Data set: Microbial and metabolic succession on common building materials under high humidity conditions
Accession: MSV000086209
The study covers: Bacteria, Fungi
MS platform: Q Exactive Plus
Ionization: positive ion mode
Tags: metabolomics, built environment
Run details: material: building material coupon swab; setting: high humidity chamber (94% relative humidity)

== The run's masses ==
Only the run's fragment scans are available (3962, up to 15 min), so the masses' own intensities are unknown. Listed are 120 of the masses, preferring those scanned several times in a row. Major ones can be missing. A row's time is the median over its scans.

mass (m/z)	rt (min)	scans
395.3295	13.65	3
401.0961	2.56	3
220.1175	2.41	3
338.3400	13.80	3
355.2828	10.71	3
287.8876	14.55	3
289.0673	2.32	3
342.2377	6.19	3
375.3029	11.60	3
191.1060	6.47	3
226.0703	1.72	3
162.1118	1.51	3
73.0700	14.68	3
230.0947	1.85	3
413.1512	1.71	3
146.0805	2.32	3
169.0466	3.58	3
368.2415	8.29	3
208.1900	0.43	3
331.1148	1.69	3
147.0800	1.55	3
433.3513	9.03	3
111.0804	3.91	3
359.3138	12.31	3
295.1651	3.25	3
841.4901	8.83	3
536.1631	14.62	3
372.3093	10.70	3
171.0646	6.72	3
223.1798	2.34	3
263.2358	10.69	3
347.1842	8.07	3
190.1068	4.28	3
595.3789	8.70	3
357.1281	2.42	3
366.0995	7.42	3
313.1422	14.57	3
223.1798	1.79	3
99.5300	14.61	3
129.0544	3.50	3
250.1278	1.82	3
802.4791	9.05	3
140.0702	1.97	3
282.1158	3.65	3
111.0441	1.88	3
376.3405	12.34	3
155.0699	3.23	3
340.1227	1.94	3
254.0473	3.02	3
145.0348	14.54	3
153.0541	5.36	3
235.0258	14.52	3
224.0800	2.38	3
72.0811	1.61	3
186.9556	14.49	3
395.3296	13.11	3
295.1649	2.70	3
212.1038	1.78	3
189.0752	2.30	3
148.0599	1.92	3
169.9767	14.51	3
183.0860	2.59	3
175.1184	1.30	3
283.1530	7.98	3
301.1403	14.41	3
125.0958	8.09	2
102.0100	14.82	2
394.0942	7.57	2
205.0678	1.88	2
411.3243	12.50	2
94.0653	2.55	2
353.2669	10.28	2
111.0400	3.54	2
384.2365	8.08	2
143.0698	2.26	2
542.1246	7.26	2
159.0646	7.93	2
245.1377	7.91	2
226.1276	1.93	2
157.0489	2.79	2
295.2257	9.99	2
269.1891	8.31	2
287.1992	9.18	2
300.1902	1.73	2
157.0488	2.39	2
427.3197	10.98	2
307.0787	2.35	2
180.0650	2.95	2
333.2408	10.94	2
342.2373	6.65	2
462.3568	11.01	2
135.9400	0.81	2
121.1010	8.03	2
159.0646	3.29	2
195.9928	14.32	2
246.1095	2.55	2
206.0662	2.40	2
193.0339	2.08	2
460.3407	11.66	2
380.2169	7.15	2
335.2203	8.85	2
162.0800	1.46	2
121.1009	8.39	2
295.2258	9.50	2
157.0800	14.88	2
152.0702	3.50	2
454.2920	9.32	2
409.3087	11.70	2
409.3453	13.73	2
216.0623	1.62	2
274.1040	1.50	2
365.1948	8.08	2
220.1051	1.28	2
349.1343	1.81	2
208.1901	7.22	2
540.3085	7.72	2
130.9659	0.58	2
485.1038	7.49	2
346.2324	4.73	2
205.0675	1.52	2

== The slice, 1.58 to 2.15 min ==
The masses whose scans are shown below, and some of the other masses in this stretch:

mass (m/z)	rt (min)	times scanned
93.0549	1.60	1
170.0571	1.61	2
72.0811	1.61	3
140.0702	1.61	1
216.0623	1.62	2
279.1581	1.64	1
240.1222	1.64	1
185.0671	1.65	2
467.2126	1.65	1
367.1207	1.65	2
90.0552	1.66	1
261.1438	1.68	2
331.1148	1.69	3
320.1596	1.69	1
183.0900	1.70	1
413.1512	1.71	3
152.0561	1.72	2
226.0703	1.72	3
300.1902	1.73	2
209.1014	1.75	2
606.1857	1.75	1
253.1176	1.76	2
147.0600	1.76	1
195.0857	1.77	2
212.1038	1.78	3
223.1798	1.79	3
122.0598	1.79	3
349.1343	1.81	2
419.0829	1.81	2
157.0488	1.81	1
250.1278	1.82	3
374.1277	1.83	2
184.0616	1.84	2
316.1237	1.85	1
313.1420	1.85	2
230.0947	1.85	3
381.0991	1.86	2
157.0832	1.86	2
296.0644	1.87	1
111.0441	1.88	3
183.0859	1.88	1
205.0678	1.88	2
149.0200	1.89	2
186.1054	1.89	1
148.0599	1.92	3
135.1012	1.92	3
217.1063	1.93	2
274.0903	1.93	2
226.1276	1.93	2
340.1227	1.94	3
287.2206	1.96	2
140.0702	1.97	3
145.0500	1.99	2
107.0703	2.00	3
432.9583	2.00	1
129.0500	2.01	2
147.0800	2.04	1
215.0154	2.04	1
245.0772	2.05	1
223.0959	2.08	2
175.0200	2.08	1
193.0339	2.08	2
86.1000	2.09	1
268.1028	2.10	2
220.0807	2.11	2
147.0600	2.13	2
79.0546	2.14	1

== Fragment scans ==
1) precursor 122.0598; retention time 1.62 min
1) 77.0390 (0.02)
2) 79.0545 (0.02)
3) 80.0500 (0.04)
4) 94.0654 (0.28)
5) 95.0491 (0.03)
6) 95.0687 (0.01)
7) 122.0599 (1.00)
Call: Composition C7H8NO+; not identified further. (p = 1.00).
Peaks: m/z 77.0390 C6H5+ (CH3NO lost) | m/z 79.0545 C6H7+ (HNCO lost) | m/z 80.0500 C5H6N+ (C2H2O lost) | m/z 94.0654 C6H8N+ (CO lost) | m/z 95.0491 C6H7O+ (HCN lost) | m/z 122.0599 precursor

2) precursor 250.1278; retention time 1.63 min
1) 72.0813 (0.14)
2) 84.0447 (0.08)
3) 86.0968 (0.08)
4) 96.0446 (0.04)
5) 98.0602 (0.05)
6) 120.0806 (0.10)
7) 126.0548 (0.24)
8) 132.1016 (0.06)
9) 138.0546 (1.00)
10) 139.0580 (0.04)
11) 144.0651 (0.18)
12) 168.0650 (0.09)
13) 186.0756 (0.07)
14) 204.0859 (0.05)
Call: [M+H]+ of C10H19NO6; best candidate, uncertain: CCOC1OC(CO)C(O)C(O)C1NC(C)=O. (p = 0.64).
Structure candidates for C10H19NO6 [M+H]+, most likely first: CCOC1OC(CO)C(O)C(O)C1NC(C)=O, p=0.64 | other, p=0.36
Peaks: m/z 72.0813 C4H10N+ | m/z 84.0447 C4H6NO+ | m/z 86.0968 C5H12N+ | m/z 98.0602 C5H8NO+ | m/z 120.0806 C8H10N+ | m/z 126.0548 C6H8NO2+ | m/z 132.1016 C6H14NO2+ | m/z 138.0546 C7H8NO2+ | m/z 144.0651 C6H10NO3+ | m/z 168.0650 C8H10NO3+ | m/z 186.0756 C8H12NO4+ | m/z 204.0859 C8H14NO5+ (C2H6O lost)

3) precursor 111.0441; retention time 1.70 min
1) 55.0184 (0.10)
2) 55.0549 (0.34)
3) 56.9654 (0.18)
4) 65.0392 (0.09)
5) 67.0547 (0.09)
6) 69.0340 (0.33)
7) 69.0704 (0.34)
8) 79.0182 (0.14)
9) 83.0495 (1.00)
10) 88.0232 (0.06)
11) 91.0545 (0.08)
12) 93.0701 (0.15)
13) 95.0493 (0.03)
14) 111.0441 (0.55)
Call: Likely formula C6H6O2 ([M+H]+, ion C6H7O2+). (p = 0.75).
Peaks: m/z 55.0184 C3H3O+ (C3H4O lost) | m/z 55.0549 C4H7+ (C2O2 lost) | m/z 65.0392 C5H5+ (CH2O2 lost) | m/z 67.0547 C5H7+ (CO2 lost) | m/z 69.0340 C4H5O+ (C2H2O lost) | m/z 79.0182 C5H3O+ (CH4O lost) | m/z 83.0495 C5H7O+ (CO lost) | m/z 111.0441 precursor

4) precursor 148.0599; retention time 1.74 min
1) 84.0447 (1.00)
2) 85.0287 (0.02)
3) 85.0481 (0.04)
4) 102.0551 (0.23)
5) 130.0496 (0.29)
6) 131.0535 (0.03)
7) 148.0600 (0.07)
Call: Level 2: glutamic acid | C5H9NO4 | [M+H]+ | NC(CCC(=O)O)C(=O)O.
Peaks: m/z 84.0447 C4H6NO+ (CH2O2 + H2O lost) | m/z 85.0287 C4H5O2+ (CH5NO2 lost) | m/z 102.0551 C4H8NO2+ (CH2O2 lost) | m/z 130.0496 C5H8NO3+ (H2O lost) | m/z 148.0600 precursor

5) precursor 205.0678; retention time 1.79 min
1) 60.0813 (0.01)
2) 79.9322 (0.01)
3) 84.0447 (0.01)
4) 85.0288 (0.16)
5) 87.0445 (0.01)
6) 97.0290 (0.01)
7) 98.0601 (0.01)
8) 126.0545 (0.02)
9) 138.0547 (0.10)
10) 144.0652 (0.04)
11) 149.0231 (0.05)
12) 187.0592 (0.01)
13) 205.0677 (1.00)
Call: [M+Na]+ of C6H14O6; probably Mannitol, OCC(O)C(O)C(O)C(O)CO or a near isomer.

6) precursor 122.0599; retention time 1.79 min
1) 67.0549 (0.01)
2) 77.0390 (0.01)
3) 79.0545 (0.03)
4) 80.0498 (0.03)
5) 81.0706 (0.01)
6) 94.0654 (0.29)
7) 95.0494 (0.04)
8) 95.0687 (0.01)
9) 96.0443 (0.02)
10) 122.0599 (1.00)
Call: Composition C7H8NO+; not identified further. (p = 1.00).
Structure candidates, most likely first: Benzamide, NC(=O)c1ccccc1 as [M+H]+, p=0.17 | Gabaculine, NC1C=CC=C(C(=O)O)C1 as [M+H-H2O]+, p=0.07 | NC=C1C=CC=CC1=O as [M+H]+, p=0.03 | 6-aminocyclohexa-1,3-diene-1-carboxylic acid, NC1CC=CC=C1C(=O)O as [M+H-H2O]+, p=0.03 | other, p=0.70
Peaks: m/z 79.0545 C6H7+ (HNCO lost) | m/z 80.0498 C5H6N+ (C2H2O lost) | m/z 94.0654 C6H8N+ (CO lost) | m/z 95.0494 C6H7O+ (HCN lost) | m/z 96.0443 C5H6NO+ (C2H2 lost) | m/z 122.0599 precursor

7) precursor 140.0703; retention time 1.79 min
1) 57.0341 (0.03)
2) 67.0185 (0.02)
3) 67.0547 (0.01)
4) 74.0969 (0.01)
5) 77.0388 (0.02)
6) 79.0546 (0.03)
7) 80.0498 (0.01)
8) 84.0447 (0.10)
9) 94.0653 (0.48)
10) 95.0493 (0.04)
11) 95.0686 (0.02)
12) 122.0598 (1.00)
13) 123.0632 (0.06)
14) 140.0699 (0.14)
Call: Composition C7H10NO2+; not identified further. (p = 1.00).
Peaks: m/z 84.0447 C4H6NO+ (C3H4O lost) | m/z 94.0653 C6H8N+ (CH2O2 lost) | m/z 122.0598 C7H8NO+ (H2O lost) | m/z 140.0699 precursor

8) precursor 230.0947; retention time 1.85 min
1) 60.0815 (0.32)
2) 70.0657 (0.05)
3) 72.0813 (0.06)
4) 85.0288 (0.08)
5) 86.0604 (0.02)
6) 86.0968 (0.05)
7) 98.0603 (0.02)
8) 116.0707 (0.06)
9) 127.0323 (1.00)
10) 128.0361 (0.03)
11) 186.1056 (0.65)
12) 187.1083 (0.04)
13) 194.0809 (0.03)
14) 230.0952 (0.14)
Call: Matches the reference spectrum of Ergothioneine. Formula C9H16N3O2S, ion [M]+, structure C[N+](C)(C)C(Cc1c[nH]c(=S)[nH]1)C(=O)O.
Peaks: m/z 60.0815 C3H10N+ protonated trimethylamine | m/z 127.0323 C5H7N2S+ | m/z 186.1056 C8H16N3S+ (CO2 lost) | m/z 230.0952 precursor

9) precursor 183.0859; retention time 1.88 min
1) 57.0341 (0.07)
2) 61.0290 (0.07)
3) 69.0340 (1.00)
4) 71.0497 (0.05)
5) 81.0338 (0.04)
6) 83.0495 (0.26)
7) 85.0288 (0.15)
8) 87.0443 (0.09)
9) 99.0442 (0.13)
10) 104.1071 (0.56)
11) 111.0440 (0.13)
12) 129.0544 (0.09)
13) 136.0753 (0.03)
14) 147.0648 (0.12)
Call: Comes out with scan 5, and the two masses fit one molecule, C6H14O6, as [M+Na]+ there and [M+H]+ here. Tentative: Mannitol (C6H14O6, [M+H]+), OCC(O)C(O)C(O)C(O)CO, or a close isomer.
Peaks: m/z 57.0341 C3H5O+ | m/z 61.0290 C2H5O2+ | m/z 69.0340 C4H5O+ | m/z 71.0497 C4H7O+ | m/z 81.0338 C5H5O+ | m/z 83.0495 C5H7O+ | m/z 85.0288 C4H5O2+ | m/z 87.0443 C4H7O2+ | m/z 99.0442 C5H7O2+ | m/z 111.0440 C6H7O2+ | m/z 129.0544 C6H9O3+ (3 H2O lost) | m/z 147.0648 C6H11O4+ (2 H2O lost)

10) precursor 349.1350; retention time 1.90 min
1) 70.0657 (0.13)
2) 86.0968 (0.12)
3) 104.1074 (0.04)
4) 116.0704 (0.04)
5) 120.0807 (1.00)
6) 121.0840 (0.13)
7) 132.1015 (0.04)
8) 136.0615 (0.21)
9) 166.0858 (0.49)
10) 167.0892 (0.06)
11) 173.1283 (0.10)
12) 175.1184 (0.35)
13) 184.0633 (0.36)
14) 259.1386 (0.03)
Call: Low-mass fragments fit 173.1283 C8H17N2O2+, 136.0615 C5H6N5+, 120.0807 C8H10N+, 86.0968 C5H12N+, 70.0657 C4H8N+. Possible markers: 136.0615 (protonated adenine), 120.0807 (phenylalanine immonium). Ranked ion formulas (unconfirmed): C13H25N4O3S2+ 0.08. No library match.

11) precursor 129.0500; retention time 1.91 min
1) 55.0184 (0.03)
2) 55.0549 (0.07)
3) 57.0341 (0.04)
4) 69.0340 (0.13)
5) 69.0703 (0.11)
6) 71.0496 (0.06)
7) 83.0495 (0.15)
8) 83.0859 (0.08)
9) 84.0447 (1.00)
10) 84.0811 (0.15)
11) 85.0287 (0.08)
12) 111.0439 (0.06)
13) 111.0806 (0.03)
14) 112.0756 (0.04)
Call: Low-mass fragments fit 69.0703 C5H9+, 55.0549 C4H7+. Formula: undetermined. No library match.

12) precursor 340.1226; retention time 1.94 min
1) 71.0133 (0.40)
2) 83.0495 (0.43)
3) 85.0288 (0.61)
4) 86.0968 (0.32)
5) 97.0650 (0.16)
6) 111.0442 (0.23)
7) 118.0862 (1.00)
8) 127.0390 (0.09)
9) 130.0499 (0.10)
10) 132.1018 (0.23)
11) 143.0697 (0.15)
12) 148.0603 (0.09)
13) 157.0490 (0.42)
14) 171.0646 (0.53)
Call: Ion formula probably C12H22NO10+. (p = 0.76).
Peaks: m/z 71.0133 C3H3O2+ | m/z 83.0495 C5H7O+ | m/z 85.0288 C4H5O2+ | m/z 97.0650 C6H9O+ | m/z 111.0442 C6H7O2+ | m/z 127.0390 C6H7O3+ | m/z 143.0697 C7H11O3+ | m/z 157.0490 C7H9O4+ | m/z 171.0646 C8H11O4+

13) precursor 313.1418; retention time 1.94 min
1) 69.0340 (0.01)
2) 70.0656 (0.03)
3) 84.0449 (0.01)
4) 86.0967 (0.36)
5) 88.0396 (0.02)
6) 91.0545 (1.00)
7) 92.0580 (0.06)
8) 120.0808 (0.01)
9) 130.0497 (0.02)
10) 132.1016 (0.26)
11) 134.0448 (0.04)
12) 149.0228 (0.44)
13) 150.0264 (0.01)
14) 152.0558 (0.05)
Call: Low-mass fragments fit 132.1016 C6H14NO2+, 91.0545 C7H7+, 86.0967 C5H12N+. Possible markers: 91.0545 (benzyl or tropylium), 86.0967 (leucine or isoleucine immonium). Formula: undetermined. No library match.

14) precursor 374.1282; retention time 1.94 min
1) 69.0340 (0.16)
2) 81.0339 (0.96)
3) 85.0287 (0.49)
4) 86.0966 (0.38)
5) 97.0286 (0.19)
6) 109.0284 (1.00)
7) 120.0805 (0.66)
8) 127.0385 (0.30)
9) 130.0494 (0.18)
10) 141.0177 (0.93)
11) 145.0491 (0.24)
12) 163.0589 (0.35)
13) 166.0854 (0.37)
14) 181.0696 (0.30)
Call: Ion formula probably C12H24NO12+. A better scan would help confirm this. (p = 0.87).
Peaks: m/z 69.0340 C4H5O+ | m/z 81.0339 C5H5O+ | m/z 85.0287 C4H5O2+ | m/z 97.0286 C5H5O2+ | m/z 109.0284 C6H5O2+ | m/z 127.0385 C6H7O3+ | m/z 141.0177 C6H5O4+ | m/z 145.0491 C6H9O4+ | m/z 166.0854 C9H12NO2+ | m/z 181.0696 C6H13O6+

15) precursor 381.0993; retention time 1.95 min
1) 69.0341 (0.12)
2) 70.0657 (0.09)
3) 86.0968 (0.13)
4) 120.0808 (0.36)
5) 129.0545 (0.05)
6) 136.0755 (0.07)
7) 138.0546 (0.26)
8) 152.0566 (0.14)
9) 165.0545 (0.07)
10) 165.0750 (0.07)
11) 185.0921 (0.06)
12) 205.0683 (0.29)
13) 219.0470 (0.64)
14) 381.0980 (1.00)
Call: Losses from the precursor: C6H10O5 to 219.0470, C6H8O6 to 205.0683. Low-mass fragments fit 138.0546 C7H8NO2+, 136.0755 C8H10NO+, 129.0545 C6H9O3+, 120.0808 C8H10N+, 86.0968 C5H12N+, 70.0657 C4H8N+, 69.0341 C4H5O+. Possible markers: 120.0808 (phenylalanine immonium), 86.0968 (leucine or isoleucine immonium). Formula: undetermined. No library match.

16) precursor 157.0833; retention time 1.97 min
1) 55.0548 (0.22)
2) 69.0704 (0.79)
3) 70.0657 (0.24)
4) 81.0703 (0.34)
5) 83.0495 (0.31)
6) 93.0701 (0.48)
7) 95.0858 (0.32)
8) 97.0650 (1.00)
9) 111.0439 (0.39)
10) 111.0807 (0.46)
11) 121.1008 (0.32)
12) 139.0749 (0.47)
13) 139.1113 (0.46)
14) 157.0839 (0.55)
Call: Low-mass fragments fit 111.0439 C6H7O2+, 83.0495 C5H7O+. Formula: undetermined. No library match.

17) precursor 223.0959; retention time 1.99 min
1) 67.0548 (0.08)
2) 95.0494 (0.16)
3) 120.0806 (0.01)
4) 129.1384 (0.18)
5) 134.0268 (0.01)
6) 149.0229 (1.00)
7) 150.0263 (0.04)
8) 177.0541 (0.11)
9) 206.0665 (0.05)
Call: [M+H]+ of C12H14O4, probably Diethyl phthalate, CCOC(=O)c1ccccc1C(=O)OCC. (p = 0.77). Likely class: Benzene and substituted derivatives.
Structure candidates for C12H14O4 [M+H]+, most likely first: Diethyl phthalate, CCOC(=O)c1ccccc1C(=O)OCC, p=0.77 | other, p=0.23
Peaks: m/z 67.0548 C5H7+ | m/z 95.0494 C6H7O+ | m/z 149.0229 C8H5O3+ (C4H10O lost) | m/z 177.0541 C10H9O3+ (C2H6O lost)

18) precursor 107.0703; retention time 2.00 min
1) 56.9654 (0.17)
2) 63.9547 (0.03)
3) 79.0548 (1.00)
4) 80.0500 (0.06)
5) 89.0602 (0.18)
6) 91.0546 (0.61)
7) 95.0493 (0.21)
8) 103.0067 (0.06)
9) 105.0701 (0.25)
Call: Composition C4H11O3+; not identified further. A better scan would help confirm this. Some main peaks are unassigned, so the spectrum may be mixed.

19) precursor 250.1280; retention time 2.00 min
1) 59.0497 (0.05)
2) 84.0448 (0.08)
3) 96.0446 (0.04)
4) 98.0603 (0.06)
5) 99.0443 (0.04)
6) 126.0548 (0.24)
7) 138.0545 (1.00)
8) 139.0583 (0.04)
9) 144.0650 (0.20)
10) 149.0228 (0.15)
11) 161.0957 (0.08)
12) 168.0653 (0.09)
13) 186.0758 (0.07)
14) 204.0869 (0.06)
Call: [M+H]+ of C10H19NO6; best candidate, uncertain: CCOC1OC(CO)C(O)C(O)C1NC(C)=O. (p = 0.65). Likely class: Organooxygen compounds.
Structure candidates for C10H19NO6 [M+H]+, most likely first: CCOC1OC(CO)C(O)C(O)C1NC(C)=O, p=0.65 | other, p=0.35
Peaks: m/z 59.0497 C3H7O+ | m/z 84.0448 C4H6NO+ | m/z 98.0603 C5H8NO+ | m/z 99.0443 C5H7O2+ | m/z 126.0548 C6H8NO2+ | m/z 138.0545 C7H8NO2+ | m/z 144.0650 C6H10NO3+ | m/z 168.0653 C8H10NO3+ | m/z 186.0758 C8H12NO4+ | m/z 204.0869 C8H14NO5+ (C2H6O lost)

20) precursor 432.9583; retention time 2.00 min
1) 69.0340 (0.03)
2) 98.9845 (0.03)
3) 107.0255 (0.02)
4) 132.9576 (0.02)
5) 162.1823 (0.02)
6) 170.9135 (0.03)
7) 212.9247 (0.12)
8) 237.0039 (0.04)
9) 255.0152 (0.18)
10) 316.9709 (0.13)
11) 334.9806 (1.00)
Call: Likely inorganic or metal-containing ion. (p = 0.80)

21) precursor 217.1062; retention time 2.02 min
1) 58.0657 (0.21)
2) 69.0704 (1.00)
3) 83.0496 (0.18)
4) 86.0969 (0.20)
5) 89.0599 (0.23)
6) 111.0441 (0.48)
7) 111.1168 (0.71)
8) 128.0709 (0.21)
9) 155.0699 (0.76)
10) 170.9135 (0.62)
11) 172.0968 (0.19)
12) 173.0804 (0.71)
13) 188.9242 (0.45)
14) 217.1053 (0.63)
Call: Low-mass fragments fit 172.0968 C8H14NO3+, 155.0699 C8H11O3+, 111.1168 C8H15+, 111.0441 C6H7O2+, 89.0599 C4H9O2+, 86.0969 C5H12N+, 83.0496 C5H7O+, 69.0704 C5H9+, 58.0657 C3H8N+. Possible markers: 89.0599 (polyethylene glycol unit), 86.0969 (leucine or isoleucine immonium). Formula: undetermined. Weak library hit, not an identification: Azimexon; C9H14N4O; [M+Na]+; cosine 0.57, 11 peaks.

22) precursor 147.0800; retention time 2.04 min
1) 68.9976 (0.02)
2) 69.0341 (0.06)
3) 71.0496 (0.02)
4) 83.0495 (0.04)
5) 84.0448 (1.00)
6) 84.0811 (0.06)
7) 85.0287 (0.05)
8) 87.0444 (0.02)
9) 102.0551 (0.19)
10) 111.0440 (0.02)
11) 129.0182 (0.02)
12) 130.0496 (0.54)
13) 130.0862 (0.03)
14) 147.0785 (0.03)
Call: Ion formula probably C10H11O+. Possibly formed in the source. Some main peaks are unassigned, so the spectrum may be mixed.

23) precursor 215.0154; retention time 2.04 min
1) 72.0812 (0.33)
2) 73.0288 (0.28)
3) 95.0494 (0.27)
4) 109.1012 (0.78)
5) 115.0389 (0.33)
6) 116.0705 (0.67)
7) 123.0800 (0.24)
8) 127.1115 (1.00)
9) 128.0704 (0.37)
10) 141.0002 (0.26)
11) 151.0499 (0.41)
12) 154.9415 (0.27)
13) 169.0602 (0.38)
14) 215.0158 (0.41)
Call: Low-mass fragments fit 115.0389 C5H7O3+, 73.0288 C3H5O2+. Formula: undetermined. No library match.

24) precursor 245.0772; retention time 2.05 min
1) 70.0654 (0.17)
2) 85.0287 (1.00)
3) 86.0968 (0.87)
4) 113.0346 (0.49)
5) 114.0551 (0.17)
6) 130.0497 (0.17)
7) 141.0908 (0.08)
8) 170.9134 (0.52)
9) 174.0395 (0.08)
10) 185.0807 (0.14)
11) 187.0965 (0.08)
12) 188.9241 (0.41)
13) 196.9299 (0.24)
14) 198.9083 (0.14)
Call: Elutes with scan 17, and the two masses fit one molecule, C12H14O4, as [M+H]+ there and [M+Na]+ here. Without that clue: Losses from the precursor: C5H8O4 to 113.0346. Low-mass fragments fit 141.0908 C8H13O2+, 130.0497 C5H8NO3+, 114.0551 C5H8NO2+, 113.0346 C4H5N2O2+, 86.0968 C5H12N+, 85.0287 C4H5O2+, 70.0654 C4H8N+. Possible markers: 86.0968 (leucine or isoleucine immonium), 70.0654 (proline immonium). Formula: undetermined. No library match.

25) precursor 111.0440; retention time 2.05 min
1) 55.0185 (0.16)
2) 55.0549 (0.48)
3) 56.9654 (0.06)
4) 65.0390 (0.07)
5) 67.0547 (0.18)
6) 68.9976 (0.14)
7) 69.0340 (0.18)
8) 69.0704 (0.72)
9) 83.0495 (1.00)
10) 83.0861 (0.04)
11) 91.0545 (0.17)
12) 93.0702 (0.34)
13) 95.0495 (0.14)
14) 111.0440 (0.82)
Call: Likely formula C6H6O2 ([M+H]+, ion C6H7O2+). (p = 0.74).
Peaks: m/z 55.0185 C3H3O+ (C3H4O lost) | m/z 55.0549 C4H7+ (C2O2 lost) | m/z 65.0390 C5H5+ (CH2O2 lost) | m/z 67.0547 C5H7+ (CO2 lost) | m/z 68.9976 C3HO2+ (C3H6 lost) | m/z 69.0340 C4H5O+ (C2H2O lost) | m/z 83.0495 C5H7O+ (CO lost) | m/z 111.0440 precursor

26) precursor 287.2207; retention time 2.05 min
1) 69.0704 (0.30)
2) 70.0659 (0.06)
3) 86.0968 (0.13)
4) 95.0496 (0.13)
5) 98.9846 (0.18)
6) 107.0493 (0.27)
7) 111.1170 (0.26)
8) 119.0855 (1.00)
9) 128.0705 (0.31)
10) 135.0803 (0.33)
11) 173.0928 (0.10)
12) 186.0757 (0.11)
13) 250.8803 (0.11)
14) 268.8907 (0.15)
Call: Low-mass fragments fit 111.1170 C8H15+, 86.0968 C5H12N+, 69.0704 C5H9+. Formula: undetermined. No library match.

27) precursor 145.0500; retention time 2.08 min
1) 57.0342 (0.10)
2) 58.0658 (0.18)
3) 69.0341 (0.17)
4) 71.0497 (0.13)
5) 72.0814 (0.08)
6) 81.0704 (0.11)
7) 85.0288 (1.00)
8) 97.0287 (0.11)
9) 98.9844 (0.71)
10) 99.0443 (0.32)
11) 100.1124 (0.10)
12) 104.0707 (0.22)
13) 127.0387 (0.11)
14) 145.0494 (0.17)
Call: Losses from the precursor: H2O to 127.0387, CH2O2 to 99.0443, C2H4O2 to 85.0288, C2H2O3 to 71.0497. Low-mass fragments fit 127.0387 C6H7O3+, 99.0443 C5H7O2+, 97.0287 C5H5O2+, 85.0288 C4H5O2+, 71.0497 C4H7O+, 69.0341 C4H5O+. Formula: undetermined. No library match.

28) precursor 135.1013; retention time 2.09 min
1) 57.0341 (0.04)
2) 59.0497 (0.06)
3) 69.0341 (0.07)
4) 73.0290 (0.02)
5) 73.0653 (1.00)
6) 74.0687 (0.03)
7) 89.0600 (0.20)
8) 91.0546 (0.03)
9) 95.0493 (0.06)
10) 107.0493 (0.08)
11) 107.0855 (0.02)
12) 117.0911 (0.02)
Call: [M+H]+ of C6H14O3, probably 2-(2-Ethoxyethoxy)ethanol, CCOCCOCCO. (p = 0.77).
Structure candidates for C6H14O3 [M+H]+, most likely first: 2-(2-Ethoxyethoxy)ethanol, CCOCCOCCO, p=0.77 | other, p=0.23
Peaks: m/z 59.0497 C3H7O+ (C3H8O2 lost) | m/z 69.0341 C4H5O+ | m/z 73.0653 C4H9O+ (piece *CCOCC) | m/z 89.0600 C4H9O2+ (C2H6O lost)

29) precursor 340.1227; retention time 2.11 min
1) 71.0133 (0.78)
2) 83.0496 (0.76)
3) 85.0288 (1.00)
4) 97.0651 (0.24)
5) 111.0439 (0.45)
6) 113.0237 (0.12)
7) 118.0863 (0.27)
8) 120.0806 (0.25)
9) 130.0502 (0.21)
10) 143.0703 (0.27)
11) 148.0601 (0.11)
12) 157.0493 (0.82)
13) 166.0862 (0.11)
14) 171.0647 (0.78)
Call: Ion formula probably C12H22NO10+. (p = 0.76).
Peaks: m/z 71.0133 C3H3O2+ | m/z 83.0496 C5H7O+ | m/z 85.0288 C4H5O2+ | m/z 97.0651 C6H9O+ | m/z 111.0439 C6H7O2+ | m/z 113.0237 C5H5O3+ | m/z 143.0703 C7H11O3+ | m/z 157.0493 C7H9O4+ | m/z 166.0862 C9H12NO2+ | m/z 171.0647 C8H11O4+

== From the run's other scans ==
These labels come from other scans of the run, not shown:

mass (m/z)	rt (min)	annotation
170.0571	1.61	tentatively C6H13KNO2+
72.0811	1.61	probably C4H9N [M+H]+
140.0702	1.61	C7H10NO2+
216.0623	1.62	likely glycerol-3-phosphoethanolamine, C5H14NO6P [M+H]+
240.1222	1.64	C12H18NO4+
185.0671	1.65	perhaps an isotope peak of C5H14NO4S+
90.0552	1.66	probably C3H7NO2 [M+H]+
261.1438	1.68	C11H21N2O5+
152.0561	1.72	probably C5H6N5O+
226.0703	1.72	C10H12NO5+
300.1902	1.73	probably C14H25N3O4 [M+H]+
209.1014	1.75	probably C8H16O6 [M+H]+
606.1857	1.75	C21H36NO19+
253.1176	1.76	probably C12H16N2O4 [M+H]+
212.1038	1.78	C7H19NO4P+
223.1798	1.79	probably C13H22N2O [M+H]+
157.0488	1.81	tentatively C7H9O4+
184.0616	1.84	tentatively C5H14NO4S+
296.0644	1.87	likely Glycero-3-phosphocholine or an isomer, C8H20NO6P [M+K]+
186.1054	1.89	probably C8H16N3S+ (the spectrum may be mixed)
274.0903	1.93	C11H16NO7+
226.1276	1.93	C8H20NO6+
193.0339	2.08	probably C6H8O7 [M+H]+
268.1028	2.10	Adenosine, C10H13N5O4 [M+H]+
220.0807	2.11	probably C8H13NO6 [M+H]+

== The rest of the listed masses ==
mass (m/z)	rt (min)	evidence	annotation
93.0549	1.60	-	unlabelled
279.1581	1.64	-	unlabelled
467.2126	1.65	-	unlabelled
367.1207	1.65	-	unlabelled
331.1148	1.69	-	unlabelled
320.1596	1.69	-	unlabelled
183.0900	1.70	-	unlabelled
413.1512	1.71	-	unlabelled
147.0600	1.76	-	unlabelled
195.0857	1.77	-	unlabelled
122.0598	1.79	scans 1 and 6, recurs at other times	C7H8NO+ (perhaps background, or a peak's tail)
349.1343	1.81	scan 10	unlabelled
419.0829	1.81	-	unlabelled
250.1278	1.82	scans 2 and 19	tentatively CCOC1OC(CO)C(O)C(O)C1NC(C)=O, C10H19NO6 [M+H]+
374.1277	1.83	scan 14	tentatively C12H24NO12+
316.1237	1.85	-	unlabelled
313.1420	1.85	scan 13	unlabelled
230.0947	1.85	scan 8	putatively Ergothioneine, C9H16N3O2S [M]+
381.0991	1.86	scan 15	unlabelled
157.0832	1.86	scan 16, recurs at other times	unlabelled (perhaps background, or a peak's tail)
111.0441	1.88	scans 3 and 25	probably C6H6O2 [M+H]+
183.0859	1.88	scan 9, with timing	probably [M+H]+ of the molecule that gives 205.0678 (likely Mannitol or an isomer)
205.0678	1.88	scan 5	likely Mannitol or an isomer, C6H14O6 [M+Na]+
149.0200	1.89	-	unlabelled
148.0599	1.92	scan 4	putatively glutamic acid, C5H9NO4 [M+H]+
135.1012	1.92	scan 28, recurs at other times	likely 2-(2-Ethoxyethoxy)ethanol, C6H14O3 [M+H]+, usually a lab contaminant (perhaps background, or a peak's tail)
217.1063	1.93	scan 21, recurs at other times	unlabelled (perhaps background, or a peak's tail)
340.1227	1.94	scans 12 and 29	tentatively C12H22NO10+
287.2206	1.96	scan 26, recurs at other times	unlabelled (perhaps background, or a peak's tail)
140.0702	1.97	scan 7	C7H10NO2+
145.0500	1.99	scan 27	unlabelled
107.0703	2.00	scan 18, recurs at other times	probably C4H11O3+ (the spectrum may be mixed) (perhaps background, or a peak's tail)
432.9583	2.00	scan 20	probably an inorganic or metal-containing ion
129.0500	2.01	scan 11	unlabelled
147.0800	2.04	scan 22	tentatively C10H11O+ (the spectrum may be mixed)
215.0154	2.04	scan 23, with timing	probably [M+Na]+ of the molecule that gives 193.0339 (C6H8O7)
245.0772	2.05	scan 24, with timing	probably [M+Na]+ of the molecule that gives 223.0959 (likely Diethyl phthalate), usually a lab contaminant
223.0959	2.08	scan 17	likely Diethyl phthalate, C12H14O4 [M+H]+, usually a lab contaminant
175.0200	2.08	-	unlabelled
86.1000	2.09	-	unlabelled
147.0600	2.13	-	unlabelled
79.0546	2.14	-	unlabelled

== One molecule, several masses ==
- At 1.88 min, 2 masses probably come from one molecule, likely Mannitol or an isomer (C6H14O6): 205.0678 [M+Na]+ and 183.0859 [M+H]+.
- At 2.08 min, 2 masses probably come from one molecule, likely Diethyl phthalate (C12H14O4), usually a lab contaminant: 223.0959 [M+H]+ and 245.0772 [M+Na]+.
- At 2.08 min, 2 masses probably come from one molecule, C6H8O7: 193.0339 [M+H]+ and 215.0154 [M+Na]+.